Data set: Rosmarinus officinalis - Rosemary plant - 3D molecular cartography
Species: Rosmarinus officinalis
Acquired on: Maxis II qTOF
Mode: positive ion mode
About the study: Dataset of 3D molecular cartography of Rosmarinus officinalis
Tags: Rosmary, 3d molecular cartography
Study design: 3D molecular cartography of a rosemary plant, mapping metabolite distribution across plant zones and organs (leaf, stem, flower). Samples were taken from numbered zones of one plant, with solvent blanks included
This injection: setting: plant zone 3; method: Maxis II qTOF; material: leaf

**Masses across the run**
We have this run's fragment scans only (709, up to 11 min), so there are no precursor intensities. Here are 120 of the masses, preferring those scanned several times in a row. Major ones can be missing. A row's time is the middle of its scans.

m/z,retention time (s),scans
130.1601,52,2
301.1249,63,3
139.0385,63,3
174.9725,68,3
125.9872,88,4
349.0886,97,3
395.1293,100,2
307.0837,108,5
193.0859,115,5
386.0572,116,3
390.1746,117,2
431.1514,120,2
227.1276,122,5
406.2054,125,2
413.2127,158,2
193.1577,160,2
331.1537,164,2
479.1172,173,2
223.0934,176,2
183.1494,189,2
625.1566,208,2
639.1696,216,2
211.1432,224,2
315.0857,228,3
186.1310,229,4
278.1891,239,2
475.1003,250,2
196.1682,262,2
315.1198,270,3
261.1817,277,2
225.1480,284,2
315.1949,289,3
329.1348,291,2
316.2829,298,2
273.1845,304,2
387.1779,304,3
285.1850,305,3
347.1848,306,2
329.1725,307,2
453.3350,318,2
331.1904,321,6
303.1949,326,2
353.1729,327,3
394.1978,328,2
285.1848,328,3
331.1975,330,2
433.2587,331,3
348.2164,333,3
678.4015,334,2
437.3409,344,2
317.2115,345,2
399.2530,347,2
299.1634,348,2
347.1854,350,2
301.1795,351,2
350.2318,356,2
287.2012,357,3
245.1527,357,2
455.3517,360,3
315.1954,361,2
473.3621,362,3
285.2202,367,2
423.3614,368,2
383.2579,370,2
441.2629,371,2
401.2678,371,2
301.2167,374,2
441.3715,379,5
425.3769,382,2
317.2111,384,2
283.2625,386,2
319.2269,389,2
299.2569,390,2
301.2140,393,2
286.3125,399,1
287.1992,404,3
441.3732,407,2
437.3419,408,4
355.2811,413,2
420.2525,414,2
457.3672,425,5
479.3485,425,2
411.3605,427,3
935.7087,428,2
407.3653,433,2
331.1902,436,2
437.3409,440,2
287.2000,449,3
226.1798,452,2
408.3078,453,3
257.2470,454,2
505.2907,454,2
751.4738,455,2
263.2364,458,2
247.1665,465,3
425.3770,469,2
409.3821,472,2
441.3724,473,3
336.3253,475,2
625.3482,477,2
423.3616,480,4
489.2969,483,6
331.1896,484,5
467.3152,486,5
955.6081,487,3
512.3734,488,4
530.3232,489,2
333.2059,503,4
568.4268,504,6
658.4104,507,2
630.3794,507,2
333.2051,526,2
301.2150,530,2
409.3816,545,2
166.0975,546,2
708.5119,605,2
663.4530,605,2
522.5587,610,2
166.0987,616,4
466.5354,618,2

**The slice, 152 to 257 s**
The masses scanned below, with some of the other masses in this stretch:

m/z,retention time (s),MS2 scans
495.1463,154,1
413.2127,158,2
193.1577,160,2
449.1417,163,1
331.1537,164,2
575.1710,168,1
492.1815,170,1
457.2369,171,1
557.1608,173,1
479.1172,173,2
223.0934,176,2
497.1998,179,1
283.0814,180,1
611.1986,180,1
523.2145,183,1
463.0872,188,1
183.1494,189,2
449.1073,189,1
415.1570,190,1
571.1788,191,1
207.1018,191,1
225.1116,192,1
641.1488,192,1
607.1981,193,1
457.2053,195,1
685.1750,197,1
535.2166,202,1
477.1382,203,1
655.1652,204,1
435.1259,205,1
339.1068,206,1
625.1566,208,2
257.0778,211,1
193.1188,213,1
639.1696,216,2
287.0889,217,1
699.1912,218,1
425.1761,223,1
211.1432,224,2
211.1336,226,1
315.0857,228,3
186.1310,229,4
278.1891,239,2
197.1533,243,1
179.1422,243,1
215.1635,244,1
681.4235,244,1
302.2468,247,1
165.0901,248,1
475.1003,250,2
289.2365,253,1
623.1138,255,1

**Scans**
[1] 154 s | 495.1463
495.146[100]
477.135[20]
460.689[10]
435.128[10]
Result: Ion formula probably C21H28NaO12+.
Annotated peaks: 435.128: C21H23O10+; 477.135: C21H26NaO11+; 495.146: C21H28NaO12+ precursor
Ranked candidates for C21H28O12 [M+Na]+: CC1=CC2OC3C(O)CC(C)(C34CO4)C2(COC2OC(C(=O)O)C(O)C(O)C2O)C(O)C1=O: 12%; other: 88%

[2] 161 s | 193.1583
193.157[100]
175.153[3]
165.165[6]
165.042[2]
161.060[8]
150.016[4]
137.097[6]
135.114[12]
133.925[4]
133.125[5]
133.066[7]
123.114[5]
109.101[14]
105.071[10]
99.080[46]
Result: C13H21O+; most likely C13H20O as [M+H]+. No structure assigned. A better scan would help confirm this.
Annotated peaks: 99.080: C6H11O+; 109.101: C8H13+; 193.157: C13H21O+ precursor
Ranked candidates for C13H20O [M+H]+: Ionone, CC(=O)C=CC1C(C)=CCCC1(C)C: 12%; pseudoionone, CC(=O)C=CC=C(C)CCC=C(C)C: 12%; Edulan II, CC1CC=C2C(C)(C)CC=CC2(C)O1: 3%; other: 73%

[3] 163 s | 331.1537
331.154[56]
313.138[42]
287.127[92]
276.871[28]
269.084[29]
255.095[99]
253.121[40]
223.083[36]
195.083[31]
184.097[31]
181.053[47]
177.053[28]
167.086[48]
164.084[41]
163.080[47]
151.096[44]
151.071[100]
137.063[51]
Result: C19H23O5+; most likely C19H22O5 as [M+H]+. No structure assigned. Much of the strong signal is not assigned to this ion.

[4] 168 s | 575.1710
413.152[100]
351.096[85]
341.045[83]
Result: Ion formula probably C23H22F3N10O5+. This ion alone may not settle the call.

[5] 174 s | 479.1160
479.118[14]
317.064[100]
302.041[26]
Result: Ion formula C22H23O12+; adduct and structure open.
Annotated peaks: 302.041: C15H10O7+•; 317.064: C16H13O7+; 479.118: C22H23O12+ precursor

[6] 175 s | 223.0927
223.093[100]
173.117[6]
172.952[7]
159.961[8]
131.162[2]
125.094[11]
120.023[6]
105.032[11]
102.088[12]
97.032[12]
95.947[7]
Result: Ion formula probably C10H16NaO4+. A better scan would help confirm this.

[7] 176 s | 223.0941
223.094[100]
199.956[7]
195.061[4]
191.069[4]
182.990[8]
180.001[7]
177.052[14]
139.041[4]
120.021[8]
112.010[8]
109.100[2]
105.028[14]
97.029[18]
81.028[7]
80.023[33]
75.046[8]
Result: Ion formula probably C10H16NaO4+.

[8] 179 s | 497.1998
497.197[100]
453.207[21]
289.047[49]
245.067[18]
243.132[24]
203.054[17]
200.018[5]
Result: Ion formula C22H34NaO11+; adduct and structure open. A better scan would help confirm this.

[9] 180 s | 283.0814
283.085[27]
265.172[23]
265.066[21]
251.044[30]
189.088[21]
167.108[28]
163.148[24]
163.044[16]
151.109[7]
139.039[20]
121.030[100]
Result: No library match. No formula scored well. Neutral losses: C6H10O5 to 121.030. Small ions: 139.039 C7H7O3+.

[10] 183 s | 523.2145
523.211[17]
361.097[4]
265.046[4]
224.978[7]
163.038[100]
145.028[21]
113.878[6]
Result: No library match. Tentative formulas, best first: C19H40O14P+, score 0.16.

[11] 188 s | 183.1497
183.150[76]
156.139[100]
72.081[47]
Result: C10H19N2O+; most likely C10H18N2O as [M+H]+. No structure assigned.
Annotated peaks: 72.081: C4H10N+; 156.139: C9H18NO+; 183.150: C10H19N2O+ precursor

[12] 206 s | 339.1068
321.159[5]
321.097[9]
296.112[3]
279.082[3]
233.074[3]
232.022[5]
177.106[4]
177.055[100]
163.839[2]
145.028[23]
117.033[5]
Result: Ion formula C16H19O8+; adduct and structure open.
Annotated peaks: 117.033: C8H5O+; 145.028: C9H5O2+; 177.055: C10H9O3+; 321.097: C16H17O7+

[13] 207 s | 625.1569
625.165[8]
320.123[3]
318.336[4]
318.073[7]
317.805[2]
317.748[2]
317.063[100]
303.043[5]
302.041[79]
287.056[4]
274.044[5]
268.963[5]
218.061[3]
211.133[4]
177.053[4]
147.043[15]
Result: Ion formula C31H29O14+; adduct and structure open.
Annotated peaks: 147.043: C9H7O2+; 302.041: C15H10O7+•; 317.063: C16H13O7+
Ranked candidates: Petunidin 3-(6''-p-coumarylglucoside), COc1cc(-c2[o+]c3cc(O)cc(O)c3cc2OC2OC(COC(=O)C=Cc3ccc(O)cc3)C(O)C(O)C2O)cc(O)c1O as [M]+: 11%; COc1c(OC2OC(COC(=O)C=Cc3ccc(O)cc3)C(O)C(O)C2O)cc2oc(-c3ccc(O)c(O)c3)cc(=O)c2c1O as [M+H]+ (in silico): 3%; other: 86%

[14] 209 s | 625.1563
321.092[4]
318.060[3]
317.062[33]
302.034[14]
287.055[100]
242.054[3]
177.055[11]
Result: Tentatively COc1cc(C=CC(=O)OCC2OC(Oc3cc(O)c4c(=O)cc(-c5ccc(O)c(O)c5)oc4c3)C(O)C(O)C2O)ccc1O or a related isomer (C31H28O14, [M+H]+).
Annotated peaks: 177.055: C10H9O3+; 287.055: C15H11O6+

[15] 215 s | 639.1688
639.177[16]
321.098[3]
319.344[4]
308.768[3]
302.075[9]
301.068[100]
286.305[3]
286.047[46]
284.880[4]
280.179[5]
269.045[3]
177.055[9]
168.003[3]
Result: Ion formula C32H31O14+; adduct and structure open. Likely class: Flavonoids.
Annotated peaks: 286.047: C15H10O6+•; 301.068: C16H13O6+

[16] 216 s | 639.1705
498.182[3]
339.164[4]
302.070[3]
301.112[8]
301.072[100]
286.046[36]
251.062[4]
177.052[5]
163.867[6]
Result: C32H31O14+; most likely C32H30O14 as [M+H]+. No structure assigned. Likely class: Flavonoids.
Annotated peaks: 286.046: C15H10O6+•; 301.072: C16H13O6+
Ranked candidates for C32H30O14 [M+H]+: COc1cc(C=CC(=O)OCC2OC(Oc3cc4oc(-c5ccc(O)cc5)cc(=O)c4c(O)c3OC)C(O)C(O)C2O)ccc1O: 20%; COc1cc(C=CC(=O)OCC2OC(Oc3cc(O)c4c(=O)cc(-c5ccc(O)c(OC)c5)oc4c3)C(O)C(O)C2O)ccc1O (in silico): 4%; other: 76%

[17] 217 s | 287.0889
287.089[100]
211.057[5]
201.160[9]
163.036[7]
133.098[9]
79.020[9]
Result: Ion formula C14H16NaO5+; adduct and structure open. This ion alone may not settle the call.

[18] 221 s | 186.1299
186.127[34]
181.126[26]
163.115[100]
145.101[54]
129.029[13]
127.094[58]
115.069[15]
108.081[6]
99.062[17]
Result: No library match. No formula scored well. Small ions: 108.081 C7H10N+.

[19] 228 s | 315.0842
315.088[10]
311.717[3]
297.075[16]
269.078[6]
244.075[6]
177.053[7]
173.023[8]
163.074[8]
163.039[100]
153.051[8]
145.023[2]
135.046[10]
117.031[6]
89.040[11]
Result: Ion formula probably C17H15O6+. A better scan would help confirm this.
Annotated peaks: 163.039: C9H7O3+; 163.074: C10H11O2+; 297.075: C17H13O5+; 315.088: C17H15O6+ precursor
Ranked candidates for C17H14O6 [M+H]+: 3,4-Dihydroxycinnamoyl-(Z)-2-(3,4-dihydroxyphenyl)ethenol, O=C(C=Cc1ccc(O)c(O)c1)OC=Cc1ccc(O)c(O)c1: 17%; O=C(C=Cc1ccc(O)c(O)c1)Cc1ccc(O)cc1C(=O)O: 4%; other: 79%

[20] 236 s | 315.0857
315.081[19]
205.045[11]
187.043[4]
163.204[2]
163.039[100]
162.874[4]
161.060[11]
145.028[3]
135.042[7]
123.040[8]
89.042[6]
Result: C17H15O6+; most likely C17H14O6 as [M+H]+. No structure assigned. A better scan would help confirm this.
Annotated peaks: 161.060: C10H9O2+; 163.039: C9H7O3+
Ranked candidates for C17H14O6 [M+H]+: 3,4-Dihydroxycinnamoyl-(Z)-2-(3,4-dihydroxyphenyl)ethenol, O=C(C=Cc1ccc(O)c(O)c1)OC=Cc1ccc(O)c(O)c1: 25%; O=C(C=Cc1ccc(O)c(O)c1)Cc1ccc(O)cc1C(=O)O: 5%; O=C(C=Cc1ccc(O)c(O)c1)OC=Cc1cc(O)cc(O)c1: 3%; other: 67%

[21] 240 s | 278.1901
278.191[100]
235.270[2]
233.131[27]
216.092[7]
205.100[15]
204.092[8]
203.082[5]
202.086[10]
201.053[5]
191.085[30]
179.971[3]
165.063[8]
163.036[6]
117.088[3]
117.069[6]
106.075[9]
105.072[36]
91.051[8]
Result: Ion formula C20H24N+; adduct and structure open.

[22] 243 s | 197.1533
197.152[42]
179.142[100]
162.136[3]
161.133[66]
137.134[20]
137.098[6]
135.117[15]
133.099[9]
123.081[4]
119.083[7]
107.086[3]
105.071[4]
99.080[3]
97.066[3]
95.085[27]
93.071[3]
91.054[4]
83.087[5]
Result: Ion formula C12H21O2+; adduct and structure open.
Annotated peaks: 95.085: C7H11+; 123.081: C8H11O+; 135.117: C10H15+; 161.133: C12H17+; 179.142: C12H19O+; 197.152: C12H21O2+ precursor

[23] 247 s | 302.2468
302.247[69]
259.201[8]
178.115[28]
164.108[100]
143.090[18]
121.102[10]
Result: Ion formula probably C20H32NO+. A better scan would help confirm this.

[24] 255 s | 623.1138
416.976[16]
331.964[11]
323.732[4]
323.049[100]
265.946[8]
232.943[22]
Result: Reads as inorganic or metal-containing ion.

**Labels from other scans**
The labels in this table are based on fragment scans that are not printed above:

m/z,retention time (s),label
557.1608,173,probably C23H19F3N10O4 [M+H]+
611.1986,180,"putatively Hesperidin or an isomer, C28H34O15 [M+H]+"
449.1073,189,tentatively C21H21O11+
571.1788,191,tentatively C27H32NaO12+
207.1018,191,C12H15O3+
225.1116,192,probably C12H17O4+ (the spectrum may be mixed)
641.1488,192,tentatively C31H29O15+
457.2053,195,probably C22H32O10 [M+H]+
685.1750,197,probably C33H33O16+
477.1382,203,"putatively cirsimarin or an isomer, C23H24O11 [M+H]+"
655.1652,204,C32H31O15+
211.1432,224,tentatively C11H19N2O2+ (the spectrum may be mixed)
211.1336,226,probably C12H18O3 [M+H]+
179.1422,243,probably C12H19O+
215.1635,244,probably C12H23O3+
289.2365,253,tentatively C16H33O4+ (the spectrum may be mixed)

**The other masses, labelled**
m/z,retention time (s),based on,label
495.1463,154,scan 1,tentatively C21H28NaO12+
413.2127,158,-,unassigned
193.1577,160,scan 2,probably C13H20O [M+H]+
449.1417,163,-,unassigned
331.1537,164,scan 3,probably C19H22O5 [M+H]+ (the spectrum may be mixed)
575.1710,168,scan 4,tentatively C23H22F3N10O5+
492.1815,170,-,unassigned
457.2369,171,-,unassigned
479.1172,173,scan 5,C22H23O12+
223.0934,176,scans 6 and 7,tentatively C10H16NaO4+
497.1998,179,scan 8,probably C22H34NaO11+
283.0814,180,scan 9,unassigned
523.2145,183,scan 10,unassigned
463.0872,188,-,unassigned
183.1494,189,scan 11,probably C10H18N2O [M+H]+
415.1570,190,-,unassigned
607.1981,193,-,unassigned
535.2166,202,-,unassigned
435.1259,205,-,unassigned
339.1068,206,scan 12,C16H19O8+
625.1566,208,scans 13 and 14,"tentatively COc1cc(C=CC(=O)OCC2OC(Oc3cc(O)c4c(=O)cc(-c5ccc(O)c(O)c5)oc4c3)C(O)C(O)C2O)ccc1O or an isomer, C31H28O14 [M+H]+"
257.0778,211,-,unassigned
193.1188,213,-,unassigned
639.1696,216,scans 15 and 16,probably C32H30O14 [M+H]+
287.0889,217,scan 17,probably C14H16NaO5+
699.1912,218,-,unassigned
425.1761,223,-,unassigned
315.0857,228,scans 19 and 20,probably C17H14O6 [M+H]+
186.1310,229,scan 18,unassigned
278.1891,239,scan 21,probably C20H24N+
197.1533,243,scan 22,C12H21O2+
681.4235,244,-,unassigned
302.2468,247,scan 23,tentatively C20H32NO+
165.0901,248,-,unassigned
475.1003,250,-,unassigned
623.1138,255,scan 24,probably an inorganic or metal-containing ion